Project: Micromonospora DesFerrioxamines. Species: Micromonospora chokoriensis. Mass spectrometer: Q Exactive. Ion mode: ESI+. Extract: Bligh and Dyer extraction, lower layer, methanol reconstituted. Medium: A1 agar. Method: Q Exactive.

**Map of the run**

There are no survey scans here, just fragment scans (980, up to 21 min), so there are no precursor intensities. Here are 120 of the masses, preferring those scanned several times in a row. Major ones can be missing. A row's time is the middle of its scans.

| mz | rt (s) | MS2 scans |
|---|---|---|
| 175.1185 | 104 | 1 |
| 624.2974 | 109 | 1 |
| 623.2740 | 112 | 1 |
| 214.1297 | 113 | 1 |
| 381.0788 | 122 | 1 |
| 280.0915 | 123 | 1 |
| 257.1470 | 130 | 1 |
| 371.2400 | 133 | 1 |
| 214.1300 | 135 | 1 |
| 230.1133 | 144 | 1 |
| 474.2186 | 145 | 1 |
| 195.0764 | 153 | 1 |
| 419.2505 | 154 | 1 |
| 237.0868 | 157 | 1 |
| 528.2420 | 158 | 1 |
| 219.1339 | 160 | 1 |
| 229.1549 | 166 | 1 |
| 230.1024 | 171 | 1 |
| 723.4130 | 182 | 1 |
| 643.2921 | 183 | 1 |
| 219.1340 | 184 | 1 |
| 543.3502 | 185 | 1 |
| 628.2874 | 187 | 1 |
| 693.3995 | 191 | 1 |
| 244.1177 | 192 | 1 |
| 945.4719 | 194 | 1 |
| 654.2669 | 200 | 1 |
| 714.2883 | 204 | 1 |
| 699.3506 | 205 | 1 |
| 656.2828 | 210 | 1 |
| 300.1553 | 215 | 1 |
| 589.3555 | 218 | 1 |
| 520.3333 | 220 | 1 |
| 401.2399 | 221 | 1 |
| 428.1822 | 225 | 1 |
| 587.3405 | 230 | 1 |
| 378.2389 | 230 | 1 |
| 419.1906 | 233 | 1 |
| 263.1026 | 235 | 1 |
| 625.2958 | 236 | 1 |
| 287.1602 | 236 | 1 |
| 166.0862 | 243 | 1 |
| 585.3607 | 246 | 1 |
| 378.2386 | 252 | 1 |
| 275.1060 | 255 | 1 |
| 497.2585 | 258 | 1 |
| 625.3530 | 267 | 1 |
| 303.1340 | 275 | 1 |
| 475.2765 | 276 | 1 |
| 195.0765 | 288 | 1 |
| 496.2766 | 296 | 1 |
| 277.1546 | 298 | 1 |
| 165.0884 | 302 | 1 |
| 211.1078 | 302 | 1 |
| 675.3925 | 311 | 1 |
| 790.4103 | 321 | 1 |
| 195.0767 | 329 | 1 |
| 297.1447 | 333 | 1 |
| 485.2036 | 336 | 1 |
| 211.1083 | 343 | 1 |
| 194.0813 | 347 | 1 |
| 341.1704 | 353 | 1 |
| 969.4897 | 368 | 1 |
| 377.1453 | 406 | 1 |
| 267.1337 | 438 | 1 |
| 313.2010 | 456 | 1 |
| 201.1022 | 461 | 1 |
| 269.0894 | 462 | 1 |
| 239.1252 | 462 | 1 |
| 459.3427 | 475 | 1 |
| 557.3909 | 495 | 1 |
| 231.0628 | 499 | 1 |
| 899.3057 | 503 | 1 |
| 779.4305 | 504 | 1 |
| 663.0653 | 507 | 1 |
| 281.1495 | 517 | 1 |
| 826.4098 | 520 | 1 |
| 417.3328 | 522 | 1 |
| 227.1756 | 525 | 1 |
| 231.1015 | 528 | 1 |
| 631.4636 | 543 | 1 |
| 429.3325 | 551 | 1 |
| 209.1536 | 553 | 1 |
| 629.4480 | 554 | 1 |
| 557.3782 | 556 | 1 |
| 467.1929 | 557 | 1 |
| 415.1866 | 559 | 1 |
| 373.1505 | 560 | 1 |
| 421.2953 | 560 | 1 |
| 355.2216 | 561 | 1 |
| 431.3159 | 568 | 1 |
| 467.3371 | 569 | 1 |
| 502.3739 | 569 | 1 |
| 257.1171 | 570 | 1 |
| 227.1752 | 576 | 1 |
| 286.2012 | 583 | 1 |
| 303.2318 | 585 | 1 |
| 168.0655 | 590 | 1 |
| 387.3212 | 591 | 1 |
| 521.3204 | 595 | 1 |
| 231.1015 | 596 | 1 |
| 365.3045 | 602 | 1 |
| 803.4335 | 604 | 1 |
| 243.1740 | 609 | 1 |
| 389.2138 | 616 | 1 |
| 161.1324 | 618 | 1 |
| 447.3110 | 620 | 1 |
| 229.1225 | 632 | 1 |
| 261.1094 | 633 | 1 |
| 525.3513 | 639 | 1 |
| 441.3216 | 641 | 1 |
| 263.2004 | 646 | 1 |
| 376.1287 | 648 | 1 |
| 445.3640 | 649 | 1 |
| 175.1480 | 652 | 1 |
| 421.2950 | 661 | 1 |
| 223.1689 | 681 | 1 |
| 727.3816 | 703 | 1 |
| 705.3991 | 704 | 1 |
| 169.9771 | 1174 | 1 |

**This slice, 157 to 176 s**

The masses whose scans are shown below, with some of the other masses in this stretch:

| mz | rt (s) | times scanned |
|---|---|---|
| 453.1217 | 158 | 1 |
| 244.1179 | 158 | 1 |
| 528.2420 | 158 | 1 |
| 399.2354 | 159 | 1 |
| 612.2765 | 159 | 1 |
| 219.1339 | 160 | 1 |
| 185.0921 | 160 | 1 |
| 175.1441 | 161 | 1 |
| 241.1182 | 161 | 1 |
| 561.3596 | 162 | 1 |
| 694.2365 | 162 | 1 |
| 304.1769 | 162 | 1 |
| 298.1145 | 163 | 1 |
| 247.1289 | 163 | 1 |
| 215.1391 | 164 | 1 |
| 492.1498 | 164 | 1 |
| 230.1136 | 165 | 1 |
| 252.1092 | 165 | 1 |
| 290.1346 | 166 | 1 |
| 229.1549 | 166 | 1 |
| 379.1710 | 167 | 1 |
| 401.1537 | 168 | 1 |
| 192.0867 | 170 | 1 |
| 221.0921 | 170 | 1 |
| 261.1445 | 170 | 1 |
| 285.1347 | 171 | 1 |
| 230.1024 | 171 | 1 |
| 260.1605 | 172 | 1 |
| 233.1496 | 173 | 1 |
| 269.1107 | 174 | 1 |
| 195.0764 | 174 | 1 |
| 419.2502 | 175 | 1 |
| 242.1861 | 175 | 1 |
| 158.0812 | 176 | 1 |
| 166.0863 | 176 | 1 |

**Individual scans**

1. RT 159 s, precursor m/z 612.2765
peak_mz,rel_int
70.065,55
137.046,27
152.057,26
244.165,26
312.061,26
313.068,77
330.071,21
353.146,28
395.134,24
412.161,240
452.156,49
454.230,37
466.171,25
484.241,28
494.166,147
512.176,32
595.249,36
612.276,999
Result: Precursor loses NH3 to 595.249. Fragments with one fitting formula: 137.046 C5H5N4O+, 70.065 C4H8N+. Commonly read as 70.065 (proline immonium), though other structures fit. Candidate ion formulas, none certain: C29H38N7O8+, score 0.14. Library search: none.

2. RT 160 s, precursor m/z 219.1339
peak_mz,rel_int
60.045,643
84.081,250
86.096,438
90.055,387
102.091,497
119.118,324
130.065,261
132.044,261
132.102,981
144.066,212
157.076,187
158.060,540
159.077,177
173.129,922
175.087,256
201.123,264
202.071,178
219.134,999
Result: Likely formula C9H18N2O4 ([M+H]+, ion C9H19N2O4+). Estimated probability 1.00.
Annotated peaks:
m/z 60.045 C2H6NO+
m/z 84.081 C5H10N+
m/z 86.096 C5H12N+
m/z 90.055 C3H8NO2+
m/z 102.091 C5H12NO+
m/z 119.118 C5H15N2O+
m/z 130.065 C9H8N+
m/z 132.102 C6H14NO2+
m/z 144.066 C6H10NO3+
m/z 159.077 C6H11N2O3+
m/z 173.129 C8H17N2O2+
m/z 201.123 C9H17N2O3+
m/z 219.134 C9H19N2O4+ precursor
Possible structures for C9H18N2O4 [M+H]+ (probability):
Serylleucine, CC(C)CC(NC(=O)C(N)CO)C(=O)O 20%
Ser-Ile, CCC(C)C(NC(=O)C(N)CO)C(=O)O 13%
not listed 67%

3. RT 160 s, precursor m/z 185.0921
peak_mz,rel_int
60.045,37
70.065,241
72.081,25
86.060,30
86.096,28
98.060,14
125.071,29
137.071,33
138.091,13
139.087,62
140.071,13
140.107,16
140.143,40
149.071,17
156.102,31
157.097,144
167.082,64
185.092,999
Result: The ion is C8H13N2O3+. Estimated probability 1.00. Class: Carboxylic acids and derivatives.
Annotated peaks:
m/z 60.045 C2H6NO+
m/z 70.065 C4H8N+
m/z 72.081 C4H10N+
m/z 86.060 C4H8NO+
m/z 86.096 C5H12N+
m/z 98.060 C5H8NO+
m/z 125.071 C6H9N2O+
m/z 137.071 C7H9N2O+
m/z 139.087 C7H11N2O+
m/z 140.071 C7H10NO2+
m/z 149.071 C8H9N2O+
m/z 157.097 C7H13N2O2+
m/z 167.082 C8H11N2O2+
m/z 185.092 C8H13N2O3+ precursor
Possible structures for C8H12N2O3 [M+H]+ (probability):
O=C1NC(CO)C(=O)N2CCCC12 47%
not listed 53%

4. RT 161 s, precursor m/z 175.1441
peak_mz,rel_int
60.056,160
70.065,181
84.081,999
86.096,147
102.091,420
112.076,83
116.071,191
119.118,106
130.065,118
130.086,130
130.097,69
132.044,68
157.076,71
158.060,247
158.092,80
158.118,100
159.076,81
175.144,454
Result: Likely formula C8H18N2O2 ([M+H]+, ion C8H19N2O2+). Estimated probability 0.85.
Annotated peaks:
m/z 70.065 C4H8N+
m/z 84.081 C5H10N+
m/z 86.096 C5H12N+
m/z 102.091 C5H12NO+
m/z 112.076 C6H10NO+
m/z 116.071 C5H10NO2+
m/z 119.118 C5H15N2O+
m/z 130.086 C6H12NO2+
m/z 158.118 C8H16NO2+
m/z 175.144 C8H19N2O2+ precursor
Possible structures for C8H18N2O2 [M+H]+ (probability):
N-(5-aminopentyl)-N-hydroxypropanamide, CCC(=O)N(O)CCCCCN (in silico) 15%
not listed 85%

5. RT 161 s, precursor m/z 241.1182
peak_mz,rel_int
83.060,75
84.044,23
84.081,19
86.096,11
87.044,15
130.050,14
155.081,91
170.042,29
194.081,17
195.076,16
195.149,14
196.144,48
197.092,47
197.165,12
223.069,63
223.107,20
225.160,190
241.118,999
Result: Likely formula C11H16N2O4 ([M+H]+, ion C11H17N2O4+).

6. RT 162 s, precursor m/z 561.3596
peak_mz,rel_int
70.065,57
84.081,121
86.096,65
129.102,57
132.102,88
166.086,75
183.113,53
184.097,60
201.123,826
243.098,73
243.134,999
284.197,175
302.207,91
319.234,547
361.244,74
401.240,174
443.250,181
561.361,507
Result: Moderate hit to deferoxamine, CC(=O)N(O)CCCCCNC(=O)CCC(=O)N(O)CCCCCNC(=O)CCC(=O)N(O)CCCCCN; C25H48N6O8 as [M+H]+. The formula is firmer than the structure.
Annotated peaks:
m/z 84.081 C5H10N+
m/z 166.086 C9H12NO2+
m/z 183.113 C9H15N2O2+
m/z 201.123 C9H17N2O3+
m/z 243.134 C11H19N2O4+
m/z 319.234 C14H31N4O4+
m/z 361.244 C16H33N4O5+
m/z 401.240 C18H33N4O6+
m/z 443.250 C20H35N4O7+
m/z 561.361 C25H49N6O8+ precursor

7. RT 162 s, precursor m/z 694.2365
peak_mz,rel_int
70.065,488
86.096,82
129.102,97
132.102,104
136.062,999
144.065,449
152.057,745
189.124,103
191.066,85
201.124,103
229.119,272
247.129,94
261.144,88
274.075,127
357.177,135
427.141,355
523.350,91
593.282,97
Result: Fragments with one fitting formula: 144.065 C6H10NO3+, 136.062 C5H6N5+, 132.102 C6H14NO2+, 129.102 C6H13N2O+, 86.096 C5H12N+, 70.065 C4H8N+. Commonly read as 136.062 (protonated adenine), 70.065 (proline immonium), though other structures fit. No confident formula. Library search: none.

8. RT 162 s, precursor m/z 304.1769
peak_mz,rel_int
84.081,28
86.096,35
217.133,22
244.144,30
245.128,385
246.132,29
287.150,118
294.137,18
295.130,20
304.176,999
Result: [M+H]+ of C15H21N5O2; probably N=C(N)NCCCC1NC(=O)C(Cc2ccccc2)NC1=O or a near isomer. Estimated probability 0.73. Class: Carboxylic acids and derivatives.
Annotated peaks:
m/z 84.081 C5H10N+
m/z 86.096 C5H12N+
m/z 217.133 C13H17N2O+
m/z 244.144 C14H18N3O+
m/z 245.128 C14H17N2O2+
m/z 287.150 C15H19N4O2+
m/z 304.176 C15H22N5O2+ precursor

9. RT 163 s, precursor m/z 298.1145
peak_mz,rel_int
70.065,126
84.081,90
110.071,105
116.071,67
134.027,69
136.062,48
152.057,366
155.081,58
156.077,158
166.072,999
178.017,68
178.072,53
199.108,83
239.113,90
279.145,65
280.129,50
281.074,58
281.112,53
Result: Tentative composition C11H16N5O5+. Estimated probability 0.86.
Annotated peaks:
m/z 70.065 C4H8N+
m/z 84.081 C5H10N+
m/z 110.071 C5H8N3+
m/z 116.071 C5H10NO2+
m/z 136.062 C5H6N5+
m/z 152.057 C5H6N5O+
m/z 155.081 C7H11N2O2+
m/z 156.077 C6H10N3O2+
m/z 166.072 C6H8N5O+
m/z 178.072 C7H8N5O+
m/z 199.108 C9H15N2O3+
m/z 239.113 C10H15N4O3+

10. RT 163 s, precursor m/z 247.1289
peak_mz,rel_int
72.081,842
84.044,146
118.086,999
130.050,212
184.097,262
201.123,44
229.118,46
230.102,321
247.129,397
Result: The ion is C10H19N2O5+. Estimated probability 1.00. Class: Carboxylic acids and derivatives.
Annotated peaks:
m/z 72.081 C4H10N+
m/z 84.044 C4H6NO+
m/z 118.086 C5H12NO2+
m/z 130.050 C5H8NO3+
m/z 184.097 C9H14NO3+
m/z 201.123 C9H17N2O3+
m/z 229.118 C10H17N2O4+
m/z 230.102 C10H16NO5+
m/z 247.129 C10H19N2O5+ precursor

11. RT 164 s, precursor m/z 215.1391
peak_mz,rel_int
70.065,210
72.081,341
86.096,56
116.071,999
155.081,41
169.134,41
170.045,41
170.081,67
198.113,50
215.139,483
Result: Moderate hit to Valylproline, CC(C)C(N)C(=O)N1CCCC1C(=O)O; C10H18N2O3 as [M+H]+. The formula is firmer than the structure.
Annotated peaks:
m/z 70.065 C4H8N+
m/z 72.081 C4H10N+
m/z 86.096 C5H12N+
m/z 116.071 C5H10NO2+
m/z 170.081 C8H12NO3+
m/z 215.139 C10H19N2O3+ precursor

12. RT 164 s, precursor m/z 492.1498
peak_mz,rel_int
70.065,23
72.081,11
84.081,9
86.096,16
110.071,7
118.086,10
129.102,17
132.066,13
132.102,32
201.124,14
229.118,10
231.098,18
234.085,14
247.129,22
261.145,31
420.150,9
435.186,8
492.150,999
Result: Fragments with one fitting formula: 132.102 C6H14NO2+, 132.066 C5H10NO3+, 129.102 C6H13N2O+, 118.086 C5H12NO2+, 110.071 C5H8N3+, 86.096 C5H12N+, 84.081 C5H10N+, 72.081 C4H10N+, 70.065 C4H8N+. Commonly read as 110.071 (histidine immonium), 86.096 (leucine or isoleucine immonium), 84.081 (lysine or pipecolate immonium), though other structures fit. No confident formula. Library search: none.

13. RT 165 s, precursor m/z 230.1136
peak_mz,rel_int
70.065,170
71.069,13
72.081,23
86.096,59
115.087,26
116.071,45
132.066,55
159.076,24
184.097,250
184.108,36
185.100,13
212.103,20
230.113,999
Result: Likely formula C9H15N3O4 ([M+H]+, ion C9H16N3O4+). Estimated probability 0.87.
Annotated peaks:
m/z 70.065 C4H8N+
m/z 72.081 C4H10N+
m/z 86.096 C5H12N+
m/z 115.087 C5H11N2O+
m/z 116.071 C5H10NO2+
m/z 132.066 C5H10NO3+
m/z 159.076 C6H11N2O3+
m/z 184.108 C8H14N3O2+
m/z 212.103 C9H14N3O3+
m/z 230.113 C9H16N3O4+ precursor

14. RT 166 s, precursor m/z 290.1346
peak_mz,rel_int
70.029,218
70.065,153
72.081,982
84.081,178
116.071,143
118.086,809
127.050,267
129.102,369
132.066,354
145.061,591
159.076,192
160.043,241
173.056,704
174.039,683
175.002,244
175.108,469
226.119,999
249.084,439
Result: Likely formula C11H19N3O6 ([M+H]+, ion C11H20N3O6+). Estimated probability 0.95.
Annotated peaks:
m/z 70.029 C3H4NO+
m/z 70.065 C4H8N+
m/z 72.081 C4H10N+
m/z 84.081 C5H10N+
m/z 116.071 C5H10NO2+
m/z 118.086 C5H12NO2+
m/z 127.050 C5H7N2O2+
m/z 129.102 C6H13N2O+
m/z 132.066 C5H10NO3+
m/z 145.061 C5H9N2O3+
m/z 159.076 C6H11N2O3+
m/z 173.056 C6H9N2O4+
m/z 174.039 C6H8NO5+
m/z 175.108 C7H15N2O3+
m/z 226.119 C10H16N3O3+
Possible structures for C11H19N3O6 [M+H]+ (probability):
Asp-Gly-Val, CC(C)C(NC(=O)CNC(=O)C(N)CC(=O)O)C(=O)O 14%
CC(C)C(NC(=O)CNC(=O)CC(N)C(=O)O)C(=O)O (in silico) 4%
not listed 82%

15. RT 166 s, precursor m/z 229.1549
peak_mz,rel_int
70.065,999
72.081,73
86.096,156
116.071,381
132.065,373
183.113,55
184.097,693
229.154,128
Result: Likely formula C11H20N2O3 ([M+H]+, ion C11H21N2O3+). Estimated probability 0.96.
Annotated peaks:
m/z 70.065 C4H8N+
m/z 72.081 C4H10N+
m/z 86.096 C5H12N+
m/z 116.071 C5H10NO2+
m/z 132.065 C5H10NO3+
m/z 183.113 C9H15N2O2+
m/z 184.097 C9H14NO3+
m/z 229.154 C11H21N2O3+ precursor

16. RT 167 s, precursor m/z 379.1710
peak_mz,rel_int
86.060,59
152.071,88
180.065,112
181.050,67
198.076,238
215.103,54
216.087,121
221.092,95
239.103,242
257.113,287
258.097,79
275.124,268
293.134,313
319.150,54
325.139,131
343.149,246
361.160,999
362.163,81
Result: Likely formula C15H26N2O9 ([M+H]+, ion C15H27N2O9+). Estimated probability 0.99.
Annotated peaks:
m/z 86.060 C4H8NO+
m/z 152.071 C8H10NO2+
m/z 180.065 C9H10NO3+
m/z 181.050 C9H9O4+
m/z 198.076 C9H12NO4+
m/z 215.103 C9H15N2O4+
m/z 216.087 C9H14NO5+
m/z 257.113 C11H17N2O5+
m/z 258.097 C11H16NO6+
m/z 275.124 C11H19N2O6+
m/z 293.134 C11H21N2O7+
m/z 319.150 C13H23N2O7+
m/z 325.139 C15H21N2O6+
m/z 343.149 C15H23N2O7+
m/z 361.160 C15H25N2O8+
Possible structures for C15H26N2O9 [M+H]+ (probability):
CC(=O)NC1C(O)CC(O)(C(=O)O)OC1C(NC(=O)CC(C)O)C(C)O 33%
CC(=O)NC(C(O)CC(=O)C(=O)O)C(O)C(NC(=O)CC(C)O)C(C)O 20%
CC(=O)NC(C(C)O)C1OC(O)(C(=O)O)CC(O)C1NC(=O)CC(C)O 9%
not listed 38%

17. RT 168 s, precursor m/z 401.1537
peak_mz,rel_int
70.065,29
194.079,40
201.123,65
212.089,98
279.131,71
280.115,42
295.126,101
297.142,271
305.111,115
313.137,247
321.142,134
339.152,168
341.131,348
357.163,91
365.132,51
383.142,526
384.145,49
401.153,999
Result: Comes out with scan 16, and together they fit one molecule, C15H26N2O9, as [M+H]+ there and [M+Na]+ here. So this ion is probably C15H26N2NaO9+.
Annotated peaks:
m/z 70.065 C4H8N+
m/z 194.079 C8H13NNaO3+
m/z 201.123 C9H17N2O3+
m/z 212.089 C8H15NNaO4+
m/z 279.131 C12H20N2NaO4+
m/z 280.115 C12H19NNaO5+
m/z 295.126 C12H20N2NaO5+
m/z 297.142 C12H22N2NaO5+
m/z 313.137 C12H22N2NaO6+
m/z 321.142 C14H22N2NaO5+
m/z 339.152 C14H24N2NaO6+
m/z 341.131 C13H22N2NaO7+
m/z 357.163 C14H26N2NaO7+
m/z 383.142 C15H24N2NaO8+
m/z 401.153 C15H26N2NaO9+ precursor

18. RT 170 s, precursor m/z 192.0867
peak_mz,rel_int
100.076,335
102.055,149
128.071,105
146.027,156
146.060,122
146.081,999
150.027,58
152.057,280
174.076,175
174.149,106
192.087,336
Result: Likely formula C7H13NO5 ([M+H]+, ion C7H14NO5+). Estimated probability 0.95.
Annotated peaks:
m/z 100.076 C5H10NO+
m/z 102.055 C4H8NO2+
m/z 128.071 C6H10NO2+
m/z 146.081 C6H12NO3+
m/z 174.076 C7H12NO4+
m/z 192.087 C7H14NO5+ precursor
Possible structures for C7H13NO5 [M+H]+ (probability):
CC(NC(C(=O)O)C(C)O)C(=O)O 19%
not listed 81%

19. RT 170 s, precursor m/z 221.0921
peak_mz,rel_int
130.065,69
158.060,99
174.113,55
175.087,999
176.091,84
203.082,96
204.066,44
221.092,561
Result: [M+H]+ of C11H12N2O3; best candidate, uncertain: Oxindolylalanine, NC(CC1C(=O)Nc2ccccc21)C(=O)O. Estimated probability 0.62.
Annotated peaks:
m/z 130.065 C9H8N+
m/z 158.060 C10H8NO+
m/z 175.087 C10H11N2O+
m/z 203.082 C11H11N2O2+
m/z 204.066 C11H10NO3+
m/z 221.092 C11H13N2O3+ precursor
Possible structures for C11H12N2O3 [M+H]+ (probability):
Oxindolylalanine, NC(CC1C(=O)Nc2ccccc21)C(=O)O 62%
O=C(O)C1CC2c3ccccc3NOC2N1 4%
2-(3-amino-2-oxo-3,4-dihydro-1H-quinolin-4-yl)acetic acid, NC1C(=O)Nc2ccccc2C1CC(=O)O 4%
O=C(O)C1CC2(O)c3ccccc3NC2N1 3%
not listed 27%

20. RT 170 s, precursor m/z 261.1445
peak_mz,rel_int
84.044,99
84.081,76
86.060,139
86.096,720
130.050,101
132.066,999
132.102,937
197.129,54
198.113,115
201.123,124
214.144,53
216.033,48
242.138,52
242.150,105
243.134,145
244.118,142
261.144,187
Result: Likely formula C11H20N2O5 ([M+H]+, ion C11H21N2O5+). Estimated probability 0.99. Class: Carboxylic acids and derivatives.
Annotated peaks:
m/z 84.044 C4H6NO+
m/z 84.081 C5H10N+
m/z 86.060 C4H8NO+
m/z 86.096 C5H12N+
m/z 130.050 C5H8NO3+
m/z 132.066 C5H10NO3+
m/z 132.102 C6H14NO2+
m/z 197.129 C10H17N2O2+
m/z 198.113 C10H16NO3+
m/z 201.123 C9H17N2O3+
m/z 243.134 C11H19N2O4+
m/z 244.118 C11H18NO5+
m/z 261.144 C11H21N2O5+ precursor
Possible structures for C11H20N2O5 [M+H]+ (probability):
gamma-Glutamylleucine, CC(C)CC(NC(=O)CCC(N)C(=O)O)C(=O)O 16%
gamma-Glu-Ile, CCC(C)C(NC(=O)CCC(N)C(=O)O)C(=O)O 10%
2-[[(4S)-4-amino-4-carboxybutanoyl]amino]hexanoic acid, CCCCC(NC(=O)CCC(N)C(=O)O)C(=O)O 5%
not listed 69%

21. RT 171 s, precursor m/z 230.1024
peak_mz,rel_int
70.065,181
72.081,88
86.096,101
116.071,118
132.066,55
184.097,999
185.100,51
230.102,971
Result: Likely formula C10H15NO5 ([M+H]+, ion C10H16NO5+). Estimated probability 0.75. Class: Carboxylic acids and derivatives.
Annotated peaks:
m/z 70.065 C4H8N+
m/z 72.081 C4H10N+
m/z 86.096 C5H12N+
m/z 116.071 C5H10NO2+
m/z 132.066 C5H10NO3+
m/z 184.097 C9H14NO3+
m/z 230.102 C10H16NO5+ precursor
Possible structures for C10H15NO5 [M+H]+ (probability):
CC(C)C(C(=O)O)N1C(=O)CCC1C(=O)O (in silico) 16%
CC(C)C(C(=O)O)N1CC(C(=O)O)CC1=O 5%
not listed 79%

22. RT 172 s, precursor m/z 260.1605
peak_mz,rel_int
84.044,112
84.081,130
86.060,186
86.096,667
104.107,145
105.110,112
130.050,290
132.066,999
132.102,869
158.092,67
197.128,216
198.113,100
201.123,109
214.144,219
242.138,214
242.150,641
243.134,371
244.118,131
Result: Likely formula C11H21N3O4 ([M+H]+, ion C11H22N3O4+). Estimated probability 0.96.
Annotated peaks:
m/z 84.044 C4H6NO+
m/z 84.081 C5H10N+
m/z 86.060 C4H8NO+
m/z 86.096 C5H12N+
m/z 104.107 C5H14NO+
m/z 130.050 C5H8NO3+
m/z 132.066 C5H10NO3+
m/z 132.102 C6H14NO2+
m/z 158.092 C6H12N3O2+
m/z 197.128 C10H17N2O2+
m/z 198.113 C10H16NO3+
m/z 201.123 C9H17N2O3+
m/z 242.150 C11H20N3O3+
m/z 243.134 C11H19N2O4+

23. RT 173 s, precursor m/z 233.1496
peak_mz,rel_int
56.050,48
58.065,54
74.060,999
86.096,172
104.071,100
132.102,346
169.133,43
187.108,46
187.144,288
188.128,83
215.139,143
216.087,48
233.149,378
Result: Likely formula C10H20N2O4 ([M+H]+, ion C10H21N2O4+). Estimated probability 0.96.
Annotated peaks:
m/z 56.050 C3H6N+
m/z 58.065 C3H8N+
m/z 74.060 C3H8NO+
m/z 86.096 C5H12N+
m/z 104.071 C4H10NO2+
m/z 132.102 C6H14NO2+
m/z 169.133 C9H17N2O+
m/z 187.108 C8H15N2O3+
m/z 187.144 C9H19N2O2+
m/z 188.128 C9H18NO3+
m/z 215.139 C10H19N2O3+
m/z 233.149 C10H21N2O4+ precursor

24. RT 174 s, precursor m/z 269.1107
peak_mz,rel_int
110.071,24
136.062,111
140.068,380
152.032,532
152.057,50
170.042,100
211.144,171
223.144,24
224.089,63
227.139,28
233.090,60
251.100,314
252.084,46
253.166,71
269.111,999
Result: Likely formula C10H18N2O5 ([M+Na]+, ion C10H18N2NaO5+). Estimated probability 0.95.
Annotated peaks:
m/z 140.068 C5H11NNaO2+
m/z 152.032 C5H7NNaO3+
m/z 170.042 C5H9NNaO4+
m/z 224.089 C9H15NNaO4+
m/z 251.100 C10H16N2NaO4+
m/z 252.084 C10H15NNaO5+
m/z 269.111 C10H18N2NaO5+ precursor
Possible structures for C10H18N2O5 [M+Na]+ (probability):
gamma-glutamylvaline, CC(C)C(NC(=O)CCC(N)C(=O)O)C(=O)O 9%
CC(C)C(N)C(=O)OC(=O)CCC(N)C(=O)O 7%
not listed 84%

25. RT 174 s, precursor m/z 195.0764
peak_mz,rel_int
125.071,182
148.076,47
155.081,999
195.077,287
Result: Tentative composition C9H11N2O3+. Estimated probability 0.66.
Annotated peaks:
m/z 125.071 C6H9N2O+
m/z 195.077 C9H11N2O3+ precursor

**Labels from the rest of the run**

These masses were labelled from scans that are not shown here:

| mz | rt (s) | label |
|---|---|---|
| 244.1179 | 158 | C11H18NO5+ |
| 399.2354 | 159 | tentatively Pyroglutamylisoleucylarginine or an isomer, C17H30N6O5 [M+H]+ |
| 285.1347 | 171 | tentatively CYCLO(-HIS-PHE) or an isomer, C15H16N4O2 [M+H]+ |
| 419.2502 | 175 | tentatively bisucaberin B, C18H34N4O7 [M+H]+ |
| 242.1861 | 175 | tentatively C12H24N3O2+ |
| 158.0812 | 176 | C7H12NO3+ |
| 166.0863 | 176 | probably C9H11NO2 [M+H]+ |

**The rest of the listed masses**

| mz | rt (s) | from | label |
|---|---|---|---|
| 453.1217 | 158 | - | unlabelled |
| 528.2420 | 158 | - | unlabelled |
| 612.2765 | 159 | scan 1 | unlabelled |
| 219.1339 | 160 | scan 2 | probably C9H18N2O4 [M+H]+ |
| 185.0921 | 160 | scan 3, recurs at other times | C8H13N2O3+ (perhaps background, or a peak's tail) |
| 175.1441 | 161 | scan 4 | probably C8H18N2O2 [M+H]+ |
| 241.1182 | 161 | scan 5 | probably C11H16N2O4 [M+H]+ |
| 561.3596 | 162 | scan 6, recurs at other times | tentatively deferoxamine or an isomer, C25H48N6O8 [M+H]+ (perhaps background, or a peak's tail) |
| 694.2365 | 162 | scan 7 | unlabelled |
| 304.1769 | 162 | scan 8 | likely N=C(N)NCCCC1NC(=O)C(Cc2ccccc2)NC1=O or an isomer, C15H21N5O2 [M+H]+ |
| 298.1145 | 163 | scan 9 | tentatively C11H16N5O5+ |
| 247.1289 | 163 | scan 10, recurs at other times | C10H19N2O5+ (perhaps background, or a peak's tail) |
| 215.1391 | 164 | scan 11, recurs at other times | tentatively Valylproline or an isomer, C10H18N2O3 [M+H]+ (perhaps background, or a peak's tail) |
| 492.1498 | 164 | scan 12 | unlabelled |
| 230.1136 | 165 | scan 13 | probably C9H15N3O4 [M+H]+ |
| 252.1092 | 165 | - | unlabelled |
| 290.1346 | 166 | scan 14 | probably C11H19N3O6 [M+H]+ |
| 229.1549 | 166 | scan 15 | probably C11H20N2O3 [M+H]+ |
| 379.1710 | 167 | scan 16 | probably C15H26N2O9 [M+H]+ |
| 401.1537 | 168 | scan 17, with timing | probably [M+Na]+ of the molecule that gives 379.1710 (C15H26N2O9) |
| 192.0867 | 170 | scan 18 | probably C7H13NO5 [M+H]+ |
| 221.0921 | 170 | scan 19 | tentatively Oxindolylalanine, C11H12N2O3 [M+H]+ |
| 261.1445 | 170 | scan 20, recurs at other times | probably C11H20N2O5 [M+H]+ (perhaps background, or a peak's tail) |
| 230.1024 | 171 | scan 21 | probably C10H15NO5 [M+H]+ |
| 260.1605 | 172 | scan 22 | probably C11H21N3O4 [M+H]+ |
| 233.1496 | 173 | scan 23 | probably C10H20N2O4 [M+H]+ |
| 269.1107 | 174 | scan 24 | probably C10H18N2O5 [M+Na]+ |
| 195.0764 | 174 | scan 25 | tentatively C9H11N2O3+ |

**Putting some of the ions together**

- At 167 s, 2 masses probably come from one molecule, C15H26N2O9: 379.1710 [M+H]+ and 401.1537 [M+Na]+.